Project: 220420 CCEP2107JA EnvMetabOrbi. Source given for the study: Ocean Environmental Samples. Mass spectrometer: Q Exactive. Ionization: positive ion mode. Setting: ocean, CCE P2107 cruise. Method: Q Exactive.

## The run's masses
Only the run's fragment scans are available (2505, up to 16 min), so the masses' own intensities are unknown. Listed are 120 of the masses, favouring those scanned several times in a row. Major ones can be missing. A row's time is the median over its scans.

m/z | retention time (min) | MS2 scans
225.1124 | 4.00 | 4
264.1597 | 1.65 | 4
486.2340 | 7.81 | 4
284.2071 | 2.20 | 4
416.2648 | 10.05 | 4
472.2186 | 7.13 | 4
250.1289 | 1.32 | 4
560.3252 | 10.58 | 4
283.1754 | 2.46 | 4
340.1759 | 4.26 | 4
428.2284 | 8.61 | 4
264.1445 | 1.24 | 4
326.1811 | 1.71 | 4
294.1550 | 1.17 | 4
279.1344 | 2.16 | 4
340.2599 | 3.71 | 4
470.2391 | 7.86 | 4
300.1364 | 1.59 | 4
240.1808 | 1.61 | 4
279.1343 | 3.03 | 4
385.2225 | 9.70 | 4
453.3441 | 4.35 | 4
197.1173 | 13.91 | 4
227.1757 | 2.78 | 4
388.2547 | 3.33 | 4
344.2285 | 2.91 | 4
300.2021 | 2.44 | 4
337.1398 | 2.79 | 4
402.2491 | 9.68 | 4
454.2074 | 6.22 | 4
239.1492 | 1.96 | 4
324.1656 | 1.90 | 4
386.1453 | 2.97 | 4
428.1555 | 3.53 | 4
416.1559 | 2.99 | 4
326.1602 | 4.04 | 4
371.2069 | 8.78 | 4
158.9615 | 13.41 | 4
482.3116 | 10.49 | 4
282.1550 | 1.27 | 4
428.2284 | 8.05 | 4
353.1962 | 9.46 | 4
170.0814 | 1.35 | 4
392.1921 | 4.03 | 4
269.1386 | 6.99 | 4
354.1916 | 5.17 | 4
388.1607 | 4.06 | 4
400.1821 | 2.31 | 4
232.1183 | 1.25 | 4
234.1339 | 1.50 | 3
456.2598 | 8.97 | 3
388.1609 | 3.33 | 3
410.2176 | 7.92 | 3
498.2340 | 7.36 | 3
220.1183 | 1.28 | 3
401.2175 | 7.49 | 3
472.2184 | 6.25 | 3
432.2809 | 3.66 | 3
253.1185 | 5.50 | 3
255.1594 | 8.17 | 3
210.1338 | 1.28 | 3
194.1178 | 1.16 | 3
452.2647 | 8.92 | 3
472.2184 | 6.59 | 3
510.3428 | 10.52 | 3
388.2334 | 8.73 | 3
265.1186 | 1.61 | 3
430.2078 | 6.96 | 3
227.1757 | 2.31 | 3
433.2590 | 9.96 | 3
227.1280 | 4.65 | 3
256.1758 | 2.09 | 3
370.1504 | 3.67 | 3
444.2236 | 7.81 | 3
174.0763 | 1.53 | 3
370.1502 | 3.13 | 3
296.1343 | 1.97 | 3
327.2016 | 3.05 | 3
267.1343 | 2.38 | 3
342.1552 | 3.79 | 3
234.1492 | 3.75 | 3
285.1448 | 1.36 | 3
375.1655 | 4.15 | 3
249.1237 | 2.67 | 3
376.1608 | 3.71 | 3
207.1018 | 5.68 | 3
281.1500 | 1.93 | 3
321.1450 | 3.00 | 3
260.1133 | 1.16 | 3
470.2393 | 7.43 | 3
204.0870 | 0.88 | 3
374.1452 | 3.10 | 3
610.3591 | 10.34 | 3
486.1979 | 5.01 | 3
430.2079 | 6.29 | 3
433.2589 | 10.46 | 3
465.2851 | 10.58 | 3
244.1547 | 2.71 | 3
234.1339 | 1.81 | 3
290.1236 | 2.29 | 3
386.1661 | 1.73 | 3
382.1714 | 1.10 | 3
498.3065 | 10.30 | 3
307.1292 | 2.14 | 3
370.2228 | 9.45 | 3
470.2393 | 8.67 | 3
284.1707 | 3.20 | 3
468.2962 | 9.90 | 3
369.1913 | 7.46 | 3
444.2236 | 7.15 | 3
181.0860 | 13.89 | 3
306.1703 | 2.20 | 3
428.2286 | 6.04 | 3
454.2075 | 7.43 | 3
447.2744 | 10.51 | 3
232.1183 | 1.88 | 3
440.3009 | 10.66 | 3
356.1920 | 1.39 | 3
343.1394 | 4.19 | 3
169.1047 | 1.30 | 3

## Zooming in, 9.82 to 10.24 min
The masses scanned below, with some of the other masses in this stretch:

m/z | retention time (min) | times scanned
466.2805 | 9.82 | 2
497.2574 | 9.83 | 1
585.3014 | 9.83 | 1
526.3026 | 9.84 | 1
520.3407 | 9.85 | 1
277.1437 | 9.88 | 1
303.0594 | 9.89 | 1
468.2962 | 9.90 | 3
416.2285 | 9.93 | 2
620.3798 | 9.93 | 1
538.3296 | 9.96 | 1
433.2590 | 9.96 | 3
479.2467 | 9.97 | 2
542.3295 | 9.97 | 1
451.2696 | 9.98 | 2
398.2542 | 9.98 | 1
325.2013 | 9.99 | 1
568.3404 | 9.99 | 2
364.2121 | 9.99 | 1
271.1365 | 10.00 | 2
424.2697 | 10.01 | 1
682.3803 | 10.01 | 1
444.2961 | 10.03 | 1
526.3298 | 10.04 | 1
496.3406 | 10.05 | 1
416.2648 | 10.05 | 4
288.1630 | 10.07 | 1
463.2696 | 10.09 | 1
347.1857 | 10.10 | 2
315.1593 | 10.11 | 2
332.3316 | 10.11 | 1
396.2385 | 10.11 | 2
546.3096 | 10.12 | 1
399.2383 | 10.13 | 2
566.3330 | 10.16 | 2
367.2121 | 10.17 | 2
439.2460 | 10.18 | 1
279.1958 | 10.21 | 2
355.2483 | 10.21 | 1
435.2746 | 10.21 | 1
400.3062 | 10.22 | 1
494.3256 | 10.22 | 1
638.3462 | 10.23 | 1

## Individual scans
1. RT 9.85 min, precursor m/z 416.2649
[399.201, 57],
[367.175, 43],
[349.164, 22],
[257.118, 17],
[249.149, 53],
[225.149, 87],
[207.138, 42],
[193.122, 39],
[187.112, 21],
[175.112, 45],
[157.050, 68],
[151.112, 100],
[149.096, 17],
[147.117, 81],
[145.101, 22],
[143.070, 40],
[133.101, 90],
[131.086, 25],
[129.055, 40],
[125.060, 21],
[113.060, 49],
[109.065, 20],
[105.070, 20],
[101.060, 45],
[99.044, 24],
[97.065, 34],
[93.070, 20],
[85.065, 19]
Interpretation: C21H38NO7+; most likely C21H34O7 as [M+NH4]+. No structure assigned. Confidence 0.94.
Annotated peaks: 225.149: C13H21O3+ | 207.138: C13H19O2+ | 193.122: C12H17O2+ | 187.112: C13H15O+ | 175.112: C12H15O+ | 157.050: C7H9O4+ | 151.112: C10H15O+ | 149.096: C10H13O+ | 147.117: C11H15+ | 145.101: C11H13+ | 143.070: C7H11O3+ | 133.101: C10H13+ | 131.086: C10H11+ | 129.055: C6H9O3+ | 125.060: C7H9O2+ | 113.060: C6H9O2+ | 109.065: C7H9O+ | 105.070: C8H9+ | 101.060: C5H9O2+ | 99.044: C5H7O2+ | 97.065: C6H9O+ | 93.070: C7H9+ | 85.065: C5H9O+

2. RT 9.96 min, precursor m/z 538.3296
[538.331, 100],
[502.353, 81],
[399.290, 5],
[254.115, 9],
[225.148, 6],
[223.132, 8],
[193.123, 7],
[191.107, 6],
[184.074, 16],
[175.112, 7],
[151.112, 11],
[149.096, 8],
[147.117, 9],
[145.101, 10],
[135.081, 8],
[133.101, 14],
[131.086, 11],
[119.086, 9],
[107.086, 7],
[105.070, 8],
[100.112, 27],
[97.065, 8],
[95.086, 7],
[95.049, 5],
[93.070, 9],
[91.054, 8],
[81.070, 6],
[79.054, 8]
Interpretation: Ion formula probably C29H49NO6P+. This ion alone may not settle the call. Confidence 0.67.
Annotated peaks: 538.331: precursor | 399.290: C26H39O3+ | 254.115: C9H21NO5P+ | 193.123: C12H17O2+ | 191.107: C12H15O2+ | 184.074: C5H15NO4P+ | 175.112: C12H15O+ | 151.112: C10H15O+ | 149.096: C10H13O+ | 147.117: C11H15+ | 145.101: C11H13+ | 135.081: C9H11O+ | 133.101: C10H13+ | 131.086: C10H11+ | 119.086: C9H11+ | 107.086: C8H11+ | 105.070: C8H9+ | 100.112: C6H14N+ | 97.065: C6H9O+ | 95.086: C7H11+ | 95.049: C6H7O+ | 93.070: C7H9+ | 91.054: C7H7+ | 81.070: C6H9+ | 79.054: C6H7+

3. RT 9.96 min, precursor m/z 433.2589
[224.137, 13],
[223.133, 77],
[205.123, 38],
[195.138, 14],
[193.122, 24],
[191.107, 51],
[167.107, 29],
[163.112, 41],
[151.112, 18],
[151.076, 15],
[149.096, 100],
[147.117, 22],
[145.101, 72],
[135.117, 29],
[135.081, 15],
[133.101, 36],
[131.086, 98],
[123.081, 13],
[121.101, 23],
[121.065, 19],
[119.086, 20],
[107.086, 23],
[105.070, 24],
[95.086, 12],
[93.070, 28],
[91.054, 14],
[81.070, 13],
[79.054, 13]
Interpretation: The ion is C25H37O6+. Confidence 1.00.
Annotated peaks: 223.133: C13H19O3+ | 205.123: C13H17O2+ | 195.138: C12H19O2+ | 193.122: C12H17O2+ | 191.107: C12H15O2+ | 167.107: C10H15O2+ | 163.112: C11H15O+ | 151.112: C10H15O+ | 151.076: C9H11O2+ | 149.096: C10H13O+ | 147.117: C11H15+ | 145.101: C11H13+ | 135.117: C10H15+ | 135.081: C9H11O+ | 133.101: C10H13+ | 131.086: C10H11+ | 123.081: C8H11O+ | 121.101: C9H13+ | 121.065: C8H9O+ | 119.086: C9H11+ | 107.086: C8H11+ | 105.070: C8H9+ | 95.086: C7H11+ | 93.070: C7H9+ | 91.054: C7H7+ | 81.070: C6H9+ | 79.054: C6H7+

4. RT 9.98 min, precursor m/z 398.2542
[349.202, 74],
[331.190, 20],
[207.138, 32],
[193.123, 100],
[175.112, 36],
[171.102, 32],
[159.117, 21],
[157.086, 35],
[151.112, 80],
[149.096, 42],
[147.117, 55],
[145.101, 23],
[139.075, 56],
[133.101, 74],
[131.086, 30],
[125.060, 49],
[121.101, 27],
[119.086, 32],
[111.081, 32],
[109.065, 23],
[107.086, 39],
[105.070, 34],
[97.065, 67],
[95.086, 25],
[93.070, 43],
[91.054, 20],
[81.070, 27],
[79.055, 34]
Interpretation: Ion formula probably C21H36NO6+. Confidence 0.86.
Annotated peaks: 349.202: C20H29O5+ | 331.190: C20H27O4+ | 207.138: C13H19O2+ | 193.123: C12H17O2+ | 175.112: C12H15O+ | 171.102: C9H15O3+ | 159.117: C12H15+ | 157.086: C8H13O3+ | 151.112: C10H15O+ | 149.096: C10H13O+ | 147.117: C11H15+ | 145.101: C11H13+ | 139.075: C8H11O2+ | 133.101: C10H13+ | 131.086: C10H11+ | 125.060: C7H9O2+ | 121.101: C9H13+ | 119.086: C9H11+ | 111.081: C7H11O+ | 109.065: C7H9O+ | 107.086: C8H11+ | 105.070: C8H9+ | 97.065: C6H9O+ | 95.086: C7H11+ | 93.070: C7H9+ | 91.054: C7H7+ | 81.070: C6H9+ | 79.055: C6H7+

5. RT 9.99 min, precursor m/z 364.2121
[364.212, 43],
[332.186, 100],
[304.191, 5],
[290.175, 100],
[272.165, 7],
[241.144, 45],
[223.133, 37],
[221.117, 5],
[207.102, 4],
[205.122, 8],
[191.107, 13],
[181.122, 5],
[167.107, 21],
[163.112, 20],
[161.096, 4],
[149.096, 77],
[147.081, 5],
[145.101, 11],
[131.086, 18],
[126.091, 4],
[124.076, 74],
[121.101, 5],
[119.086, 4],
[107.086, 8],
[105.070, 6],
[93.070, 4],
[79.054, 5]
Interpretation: The ion is C20H30NO5+. Confidence 0.99.
Annotated peaks: 364.212: precursor | 332.186: C19H26NO4+ | 304.191: C18H26NO3+ | 290.175: C17H24NO3+ | 272.165: C17H22NO2+ | 241.144: C13H21O4+ | 223.133: C13H19O3+ | 221.117: C13H17O3+ | 207.102: C12H15O3+ | 205.122: C13H17O2+ | 191.107: C12H15O2+ | 181.122: C11H17O2+ | 167.107: C10H15O2+ | 163.112: C11H15O+ | 161.096: C11H13O+ | 149.096: C10H13O+ | 147.081: C10H11O+ | 145.101: C11H13+ | 131.086: C10H11+ | 126.091: C7H12NO+ | 124.076: C7H10NO+ | 121.101: C9H13+ | 119.086: C9H11+ | 107.086: C8H11+ | 105.070: C8H9+ | 93.070: C7H9+ | 79.054: C6H7+

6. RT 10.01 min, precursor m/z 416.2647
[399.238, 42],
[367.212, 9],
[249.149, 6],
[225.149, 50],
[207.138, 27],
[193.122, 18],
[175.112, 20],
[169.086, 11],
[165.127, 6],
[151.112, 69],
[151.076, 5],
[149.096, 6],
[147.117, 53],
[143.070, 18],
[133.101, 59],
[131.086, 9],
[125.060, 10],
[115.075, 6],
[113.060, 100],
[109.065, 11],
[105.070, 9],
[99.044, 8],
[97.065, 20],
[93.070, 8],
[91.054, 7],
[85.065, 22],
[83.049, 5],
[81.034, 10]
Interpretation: C21H38NO7+; most likely C21H34O7 as [M+NH4]+. No structure assigned. Confidence 1.00.
Annotated peaks: 399.238: C21H35O7+ | 367.212: C20H31O6+ | 225.149: C13H21O3+ | 207.138: C13H19O2+ | 193.122: C12H17O2+ | 175.112: C12H15O+ | 169.086: C9H13O3+ | 165.127: C11H17O+ | 151.112: C10H15O+ | 151.076: C9H11O2+ | 149.096: C10H13O+ | 147.117: C11H15+ | 143.070: C7H11O3+ | 133.101: C10H13+ | 131.086: C10H11+ | 125.060: C7H9O2+ | 115.075: C6H11O2+ | 113.060: C6H9O2+ | 109.065: C7H9O+ | 105.070: C8H9+ | 99.044: C5H7O2+ | 97.065: C6H9O+ | 93.070: C7H9+ | 91.054: C7H7+ | 85.065: C5H9O+ | 83.049: C5H7O+ | 81.034: C5H5O+

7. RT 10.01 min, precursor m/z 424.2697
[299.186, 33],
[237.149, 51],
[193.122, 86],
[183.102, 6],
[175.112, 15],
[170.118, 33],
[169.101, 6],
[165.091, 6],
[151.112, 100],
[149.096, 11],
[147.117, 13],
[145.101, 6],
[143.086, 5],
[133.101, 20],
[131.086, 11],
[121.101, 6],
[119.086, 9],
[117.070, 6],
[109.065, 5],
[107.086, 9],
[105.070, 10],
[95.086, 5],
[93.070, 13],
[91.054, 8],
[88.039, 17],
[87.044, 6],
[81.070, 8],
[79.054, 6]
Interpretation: The ion is C23H38NO6+. Confidence 0.96.
Annotated peaks: 299.186: C16H27O5+ | 237.149: C14H21O3+ | 193.122: C12H17O2+ | 183.102: C10H15O3+ | 175.112: C12H15O+ | 170.118: C9H16NO2+ | 169.101: C13H13+ | 165.091: C10H13O2+ | 151.112: C10H15O+ | 149.096: C10H13O+ | 147.117: C11H15+ | 145.101: C11H13+ | 143.086: C11H11+ | 133.101: C10H13+ | 131.086: C10H11+ | 121.101: C9H13+ | 119.086: C9H11+ | 117.070: C9H9+ | 109.065: C7H9O+ | 107.086: C8H11+ | 105.070: C8H9+ | 95.086: C7H11+ | 93.070: C7H9+ | 91.054: C7H7+ | 88.039: C3H6NO2+ | 87.044: C4H7O2+ | 81.070: C6H9+ | 79.054: C6H7+

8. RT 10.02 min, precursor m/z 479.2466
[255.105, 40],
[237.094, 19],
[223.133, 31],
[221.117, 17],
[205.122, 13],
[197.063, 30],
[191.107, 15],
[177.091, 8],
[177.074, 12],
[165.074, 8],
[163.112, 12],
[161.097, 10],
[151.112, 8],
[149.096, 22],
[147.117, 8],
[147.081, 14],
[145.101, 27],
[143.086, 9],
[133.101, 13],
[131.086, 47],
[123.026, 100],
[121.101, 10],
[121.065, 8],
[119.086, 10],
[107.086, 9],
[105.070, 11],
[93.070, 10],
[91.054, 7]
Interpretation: Formula candidates: C26H39O6S+, score 0.84. Top candidate: [M+H]+ of C26H38O6S. If C26H39O6S+: peaks explained: 255.105 C13H19O3S+, 237.094 C13H17O2S+, 223.133 C13H19O3+, 221.117 C13H17O3+, 205.122 C13H17O2+, 197.063 C10H13O2S+, 191.107 C12H15O2+, 177.091 C11H13O2+, 177.074 C11H13S+, 165.074 C10H13S+, 163.112 C11H15O+, 161.097 C11H13O+, 151.112 C10H15O+, 149.096 C10H13O+, 147.117 C11H15+, 147.081 C10H11O+, 145.101 C11H13+, 143.086 C11H11+, 133.101 C10H13+, 131.086 C10H11+, 123.026 C7H7S+, 121.101 C9H13+, 121.065 C8H9O+, 119.086 C9H11+, 107.086 C8H11+, 105.070 C8H9+, 93.070 C7H9+, 91.054 C7H7+.

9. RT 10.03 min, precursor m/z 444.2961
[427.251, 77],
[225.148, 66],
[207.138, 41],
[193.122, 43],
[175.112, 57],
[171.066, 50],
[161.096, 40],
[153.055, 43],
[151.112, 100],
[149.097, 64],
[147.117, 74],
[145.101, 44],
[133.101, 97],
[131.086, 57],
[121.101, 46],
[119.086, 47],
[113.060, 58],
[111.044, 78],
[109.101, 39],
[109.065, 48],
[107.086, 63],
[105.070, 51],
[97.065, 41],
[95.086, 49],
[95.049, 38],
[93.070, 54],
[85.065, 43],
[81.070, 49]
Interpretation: C23H42NO7+; most likely C23H38O7 as [M+NH4]+. No structure assigned. Confidence 0.97.
Annotated peaks: 207.138: C13H19O2+ | 193.122: C12H17O2+ | 175.112: C12H15O+ | 171.066: C8H11O4+ | 161.096: C11H13O+ | 153.055: C8H9O3+ | 151.112: C10H15O+ | 149.097: C10H13O+ | 147.117: C11H15+ | 145.101: C11H13+ | 133.101: C10H13+ | 131.086: C10H11+ | 121.101: C9H13+ | 119.086: C9H11+ | 113.060: C6H9O2+ | 111.044: C6H7O2+ | 109.101: C8H13+ | 109.065: C7H9O+ | 107.086: C8H11+ | 105.070: C8H9+ | 97.065: C6H9O+ | 95.086: C7H11+ | 95.049: C6H7O+ | 93.070: C7H9+ | 85.065: C5H9O+ | 81.070: C6H9+

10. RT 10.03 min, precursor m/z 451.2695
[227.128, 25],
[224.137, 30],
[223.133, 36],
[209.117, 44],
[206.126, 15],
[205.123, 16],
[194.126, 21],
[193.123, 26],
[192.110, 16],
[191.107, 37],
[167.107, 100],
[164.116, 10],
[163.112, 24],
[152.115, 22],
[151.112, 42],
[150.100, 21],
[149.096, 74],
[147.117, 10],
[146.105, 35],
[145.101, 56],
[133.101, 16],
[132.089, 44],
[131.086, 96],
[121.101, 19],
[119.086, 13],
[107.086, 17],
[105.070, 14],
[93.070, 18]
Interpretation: The ion is C25H39O7+. Confidence 0.98.
Annotated peaks: 227.128: C12H19O4+ | 223.133: C13H19O3+ | 209.117: C12H17O3+ | 205.123: C13H17O2+ | 193.123: C12H17O2+ | 191.107: C12H15O2+ | 167.107: C10H15O2+ | 163.112: C11H15O+ | 151.112: C10H15O+ | 149.096: C10H13O+ | 147.117: C11H15+ | 145.101: C11H13+ | 133.101: C10H13+ | 131.086: C10H11+ | 121.101: C9H13+ | 119.086: C9H11+ | 107.086: C8H11+ | 105.070: C8H9+ | 93.070: C7H9+

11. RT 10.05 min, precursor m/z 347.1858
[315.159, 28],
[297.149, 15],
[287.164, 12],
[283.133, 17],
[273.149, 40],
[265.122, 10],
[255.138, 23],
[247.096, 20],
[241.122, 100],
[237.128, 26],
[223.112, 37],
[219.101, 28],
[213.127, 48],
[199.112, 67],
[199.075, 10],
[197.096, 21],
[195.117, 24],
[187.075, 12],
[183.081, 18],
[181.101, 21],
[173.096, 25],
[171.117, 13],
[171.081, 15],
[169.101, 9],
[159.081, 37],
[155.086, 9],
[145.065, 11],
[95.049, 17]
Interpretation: The ion is C20H27O5+. Confidence 1.00.
Annotated peaks: 315.159: C19H23O4+ | 297.149: C19H21O3+ | 287.164: C18H23O3+ | 283.133: C18H19O3+ | 273.149: C17H21O3+ | 265.122: C18H17O2+ | 255.138: C17H19O2+ | 247.096: C14H15O4+ | 241.122: C16H17O2+ | 237.128: C17H17O+ | 219.101: C13H15O3+ | 213.127: C15H17O+ | 199.112: C14H15O+ | 199.075: C13H11O2+ | 197.096: C14H13O+ | 195.117: C15H15+ | 187.075: C12H11O2+ | 183.081: C13H11O+ | 181.101: C14H13+ | 173.096: C12H13O+ | 171.117: C13H15+ | 171.081: C12H11O+ | 169.101: C13H13+ | 159.081: C11H11O+ | 155.086: C12H11+ | 145.065: C10H9O+ | 95.049: C6H7O+

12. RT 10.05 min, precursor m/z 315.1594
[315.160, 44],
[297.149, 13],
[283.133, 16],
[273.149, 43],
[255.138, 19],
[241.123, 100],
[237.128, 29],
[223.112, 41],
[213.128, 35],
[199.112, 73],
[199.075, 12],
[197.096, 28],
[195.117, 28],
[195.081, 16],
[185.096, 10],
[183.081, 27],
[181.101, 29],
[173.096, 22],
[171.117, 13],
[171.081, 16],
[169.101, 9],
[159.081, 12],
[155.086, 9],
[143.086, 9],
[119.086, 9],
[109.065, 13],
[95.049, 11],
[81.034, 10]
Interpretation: The ion is C19H23O4+. Confidence 0.99.
Annotated peaks: 315.160: precursor | 297.149: C19H21O3+ | 283.133: C18H19O3+ | 273.149: C17H21O3+ | 255.138: C17H19O2+ | 241.123: C16H17O2+ | 237.128: C17H17O+ | 223.112: C16H15O+ | 213.128: C15H17O+ | 199.112: C14H15O+ | 199.075: C13H11O2+ | 197.096: C14H13O+ | 195.117: C15H15+ | 195.081: C14H11O+ | 185.096: C13H13O+ | 183.081: C13H11O+ | 181.101: C14H13+ | 173.096: C12H13O+ | 171.117: C13H15+ | 171.081: C12H11O+ | 169.101: C13H13+ | 159.081: C11H11O+ | 155.086: C12H11+ | 143.086: C11H11+ | 119.086: C9H11+ | 109.065: C7H9O+ | 95.049: C6H7O+ | 81.034: C5H5O+

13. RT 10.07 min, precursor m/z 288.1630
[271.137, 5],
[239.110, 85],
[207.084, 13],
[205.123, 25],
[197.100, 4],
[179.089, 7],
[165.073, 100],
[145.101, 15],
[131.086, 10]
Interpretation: Ion formula probably C14H26NO3S+. This ion alone may not settle the call. Confidence 0.66.
Annotated peaks: 271.137: C14H23O3S+ | 239.110: C13H19O2S+ | 207.084: C12H15OS+ | 205.123: C13H17O2+ | 197.100: C11H17OS+ | 179.089: C11H15S+ | 145.101: C11H13+ | 131.086: C10H11+

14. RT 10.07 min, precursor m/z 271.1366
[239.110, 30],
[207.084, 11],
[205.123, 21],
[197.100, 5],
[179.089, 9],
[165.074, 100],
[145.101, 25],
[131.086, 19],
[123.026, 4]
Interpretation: Mass differences fit CH4O to 239.110. Formula candidates: C14H23O3S+, score 0.88. If C14H23O3S+: fragments: 239.110 C13H19O2S+, 207.084 C12H15OS+, 205.123 C13H17O2+, 197.100 C11H17OS+, 179.089 C11H15S+, 165.074 C10H13S+, 145.101 C11H13+, 131.086 C10H11+, 123.026 C7H7S+.

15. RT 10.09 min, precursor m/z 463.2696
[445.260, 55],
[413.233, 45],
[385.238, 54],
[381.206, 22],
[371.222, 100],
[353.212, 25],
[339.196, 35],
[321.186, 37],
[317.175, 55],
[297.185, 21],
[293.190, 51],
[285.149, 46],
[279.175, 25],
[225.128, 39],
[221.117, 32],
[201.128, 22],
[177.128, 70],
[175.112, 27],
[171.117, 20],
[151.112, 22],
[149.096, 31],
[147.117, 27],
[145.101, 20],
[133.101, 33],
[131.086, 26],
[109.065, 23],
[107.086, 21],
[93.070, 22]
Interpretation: C26H39O7+; most likely C26H38O7 as [M+H]+. No structure assigned. Confidence 0.83.
Annotated peaks: 445.260: C26H37O6+ | 413.233: C25H33O5+ | 385.238: C24H33O4+ | 381.206: C24H29O4+ | 371.222: C23H31O4+ | 353.212: C23H29O3+ | 317.175: C19H25O4+ | 297.185: C20H25O2+ | 285.149: C18H21O3+ | 225.128: C16H17O+ | 221.117: C13H17O3+ | 201.128: C14H17O+ | 177.128: C12H17O+ | 175.112: C12H15O+ | 171.117: C13H15+ | 151.112: C10H15O+ | 149.096: C10H13O+ | 147.117: C11H15+ | 145.101: C11H13+ | 133.101: C10H13+ | 131.086: C10H11+ | 109.065: C7H9O+ | 107.086: C8H11+ | 93.070: C7H9+
Structure candidates for C26H38O7 [M+H]+, most likely first: Atranone N, COC(=O)C1C(C)OC2C(C)=CCC3C(C(C)C)=C(OC)C(=O)OC3(C)CCC(C)C(=O)C21, p=0.42 | COC(=O)C1C(=O)C2(C)OC23OC2(CC3(C)C1C)C(C)CCC1C(C)(C)OC(=O)CCC12C, p=0.09 | Brasilianoid D, C=C1C2(C)CC3C(C)(CCC(=O)OC)C(C(C)(C)O)CCC3(C)C13C(=O)OC(C)C3(O)C2=O, p=0.07 | C=C1C2CCC3C(C4CCOC4)OC(=O)CC13OC1CC(O)C(C)(C)C(CC(=O)OC)C12C, p=0.05 | none of these, p=0.37

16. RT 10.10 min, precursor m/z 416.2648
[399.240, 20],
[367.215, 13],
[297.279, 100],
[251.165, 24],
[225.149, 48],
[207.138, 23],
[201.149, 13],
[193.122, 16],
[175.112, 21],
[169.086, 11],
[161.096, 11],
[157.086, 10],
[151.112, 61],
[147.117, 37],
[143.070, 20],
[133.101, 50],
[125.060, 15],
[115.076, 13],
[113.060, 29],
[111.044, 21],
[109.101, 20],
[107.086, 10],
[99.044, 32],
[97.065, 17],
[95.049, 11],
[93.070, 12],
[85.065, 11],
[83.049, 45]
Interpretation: C21H38NO7+; most likely C21H34O7 as [M+NH4]+. No structure assigned. Confidence 0.95.
Annotated peaks: 297.279: C19H37O2+ | 251.165: C15H23O3+ | 225.149: C13H21O3+ | 207.138: C13H19O2+ | 201.149: C11H21O3+ | 193.122: C12H17O2+ | 175.112: C12H15O+ | 169.086: C9H13O3+ | 161.096: C11H13O+ | 157.086: C8H13O3+ | 151.112: C10H15O+ | 147.117: C11H15+ | 143.070: C7H11O3+ | 133.101: C10H13+ | 125.060: C7H9O2+ | 115.076: C6H11O2+ | 113.060: C6H9O2+ | 111.044: C6H7O2+ | 109.101: C8H13+ | 107.086: C8H11+ | 99.044: C5H7O2+ | 97.065: C6H9O+ | 95.049: C6H7O+ | 93.070: C7H9+ | 85.065: C5H9O+ | 83.049: C5H7O+

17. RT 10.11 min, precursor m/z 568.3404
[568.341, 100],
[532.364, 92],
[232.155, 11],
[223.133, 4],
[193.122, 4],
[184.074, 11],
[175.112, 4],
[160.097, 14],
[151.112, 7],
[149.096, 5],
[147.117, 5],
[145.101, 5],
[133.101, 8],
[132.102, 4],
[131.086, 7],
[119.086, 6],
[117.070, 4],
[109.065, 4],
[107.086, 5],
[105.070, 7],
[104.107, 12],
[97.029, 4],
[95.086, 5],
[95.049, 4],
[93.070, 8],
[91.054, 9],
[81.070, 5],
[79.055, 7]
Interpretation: The ion is C30H51NO7P+. A better scan would help confirm this.

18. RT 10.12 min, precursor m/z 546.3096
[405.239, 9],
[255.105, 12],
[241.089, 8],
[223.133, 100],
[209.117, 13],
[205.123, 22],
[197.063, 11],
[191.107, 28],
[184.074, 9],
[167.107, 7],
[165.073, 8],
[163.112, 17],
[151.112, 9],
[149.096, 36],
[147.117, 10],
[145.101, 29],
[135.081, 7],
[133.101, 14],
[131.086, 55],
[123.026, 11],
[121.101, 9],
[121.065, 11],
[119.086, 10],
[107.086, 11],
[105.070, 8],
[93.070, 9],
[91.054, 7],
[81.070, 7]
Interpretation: C27H48NO8S+; most likely C27H44O8S as [M+NH4]+. No structure assigned. Confidence 0.95.
Annotated peaks: 255.105: C13H19O3S+ | 241.089: C12H17O3S+ | 223.133: C13H19O3+ | 209.117: C12H17O3+ | 205.123: C13H17O2+ | 197.063: C10H13O2S+ | 191.107: C12H15O2+ | 167.107: C10H15O2+ | 165.073: C10H13S+ | 163.112: C11H15O+ | 151.112: C10H15O+ | 149.096: C10H13O+ | 147.117: C11H15+ | 145.101: C11H13+ | 135.081: C9H11O+ | 133.101: C10H13+ | 131.086: C10H11+ | 123.026: C7H7S+ | 121.101: C9H13+ | 121.065: C8H9O+ | 119.086: C9H11+ | 107.086: C8H11+ | 105.070: C8H9+ | 93.070: C7H9+ | 91.054: C7H7+ | 81.070: C6H9+

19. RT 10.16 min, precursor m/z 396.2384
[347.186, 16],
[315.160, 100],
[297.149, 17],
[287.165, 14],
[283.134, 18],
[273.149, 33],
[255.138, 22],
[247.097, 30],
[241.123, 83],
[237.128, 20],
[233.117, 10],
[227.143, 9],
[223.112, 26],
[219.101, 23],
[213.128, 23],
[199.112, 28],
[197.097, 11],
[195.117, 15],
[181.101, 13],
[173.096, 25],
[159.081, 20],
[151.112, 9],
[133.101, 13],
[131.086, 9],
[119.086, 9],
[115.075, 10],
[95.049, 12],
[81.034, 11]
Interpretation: C21H34NO6+; most likely C21H30O6 as [M+NH4]+. No structure assigned. Confidence 0.95.
Annotated peaks: 347.186: C20H27O5+ | 315.160: C19H23O4+ | 297.149: C19H21O3+ | 287.165: C18H23O3+ | 283.134: C18H19O3+ | 233.117: C14H17O3+ | 219.101: C13H15O3+ | 213.128: C15H17O+ | 199.112: C14H15O+ | 197.097: C14H13O+ | 195.117: C15H15+ | 181.101: C14H13+ | 173.096: C12H13O+ | 159.081: C11H11O+ | 151.112: C10H15O+ | 133.101: C10H13+ | 131.086: C10H11+ | 119.086: C9H11+ | 115.075: C6H11O2+ | 95.049: C6H7O+ | 81.034: C5H5O+

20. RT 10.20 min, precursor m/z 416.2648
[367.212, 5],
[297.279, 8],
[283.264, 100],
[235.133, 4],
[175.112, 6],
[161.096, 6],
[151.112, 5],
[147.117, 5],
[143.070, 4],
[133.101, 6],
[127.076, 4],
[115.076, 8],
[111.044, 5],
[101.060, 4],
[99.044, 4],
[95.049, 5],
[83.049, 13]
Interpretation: C21H38NO7+; most likely C21H34O7 as [M+NH4]+. No structure assigned. A better scan would help confirm this. Confidence 0.93.
Annotated peaks: 367.212: C20H31O6+ | 297.279: C19H37O2+ | 283.264: C18H35O2+ | 175.112: C12H15O+ | 161.096: C11H13O+ | 151.112: C10H15O+ | 147.117: C11H15+ | 143.070: C7H11O3+ | 133.101: C10H13+ | 127.076: C7H11O2+ | 115.076: C6H11O2+ | 111.044: C6H7O2+ | 101.060: C5H9O2+ | 99.044: C5H7O2+ | 95.049: C6H7O+ | 83.049: C5H7O+

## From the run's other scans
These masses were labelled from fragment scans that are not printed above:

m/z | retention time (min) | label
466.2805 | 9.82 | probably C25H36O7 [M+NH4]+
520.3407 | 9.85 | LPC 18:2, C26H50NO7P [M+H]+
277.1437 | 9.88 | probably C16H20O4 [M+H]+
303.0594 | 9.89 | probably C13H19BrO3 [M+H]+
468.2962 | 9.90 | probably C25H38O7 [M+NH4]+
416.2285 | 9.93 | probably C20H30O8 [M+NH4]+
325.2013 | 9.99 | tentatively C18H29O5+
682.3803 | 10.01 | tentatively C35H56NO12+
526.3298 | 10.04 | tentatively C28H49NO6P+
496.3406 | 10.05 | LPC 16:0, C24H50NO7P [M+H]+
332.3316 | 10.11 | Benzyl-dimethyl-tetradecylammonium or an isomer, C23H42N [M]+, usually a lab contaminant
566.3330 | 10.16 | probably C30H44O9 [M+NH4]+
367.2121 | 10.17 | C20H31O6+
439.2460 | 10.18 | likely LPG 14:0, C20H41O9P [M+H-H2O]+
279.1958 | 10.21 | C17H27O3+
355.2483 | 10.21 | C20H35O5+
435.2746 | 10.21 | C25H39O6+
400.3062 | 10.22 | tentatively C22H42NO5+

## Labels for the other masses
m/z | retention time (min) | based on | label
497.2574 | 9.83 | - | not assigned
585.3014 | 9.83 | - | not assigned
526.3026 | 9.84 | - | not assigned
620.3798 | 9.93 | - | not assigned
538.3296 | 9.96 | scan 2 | tentatively C29H49NO6P+
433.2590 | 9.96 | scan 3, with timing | probably [M+H-H2O]+ of the molecule that gives 468.2962 (C25H38O7)
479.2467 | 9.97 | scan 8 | not assigned
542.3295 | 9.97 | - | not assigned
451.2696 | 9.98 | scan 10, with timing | probably [M+H]+ of the molecule that gives 468.2962 (C25H38O7)
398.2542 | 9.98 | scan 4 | tentatively C21H36NO6+
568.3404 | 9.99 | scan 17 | probably C30H51NO7P+
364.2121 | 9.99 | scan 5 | C20H30NO5+
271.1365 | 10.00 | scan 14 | not assigned
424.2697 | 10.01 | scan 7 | C23H38NO6+
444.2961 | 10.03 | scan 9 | probably C23H38O7 [M+NH4]+
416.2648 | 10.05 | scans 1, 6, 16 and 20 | probably C21H34O7 [M+NH4]+
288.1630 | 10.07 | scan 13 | tentatively C14H26NO3S+
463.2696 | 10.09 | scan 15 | probably C26H38O7 [M+H]+
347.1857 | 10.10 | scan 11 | C20H27O5+
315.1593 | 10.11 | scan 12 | C19H23O4+
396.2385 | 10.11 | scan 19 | probably C21H30O6 [M+NH4]+
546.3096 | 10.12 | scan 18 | probably C27H44O8S [M+NH4]+
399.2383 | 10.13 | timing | probably [M+H]+ of the molecule that gives 416.2648 (C21H34O7)
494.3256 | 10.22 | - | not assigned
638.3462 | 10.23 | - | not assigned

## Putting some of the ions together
- At 9.90 min, 3 masses probably come from one molecule, C25H38O7: 468.2962 [M+NH4]+, 451.2696 [M+H]+ and 433.2590 [M+H-H2O]+.
- At 10.05 min, 2 masses probably come from one molecule, C21H34O7: 416.2648 [M+NH4]+ and 399.2383 [M+H]+.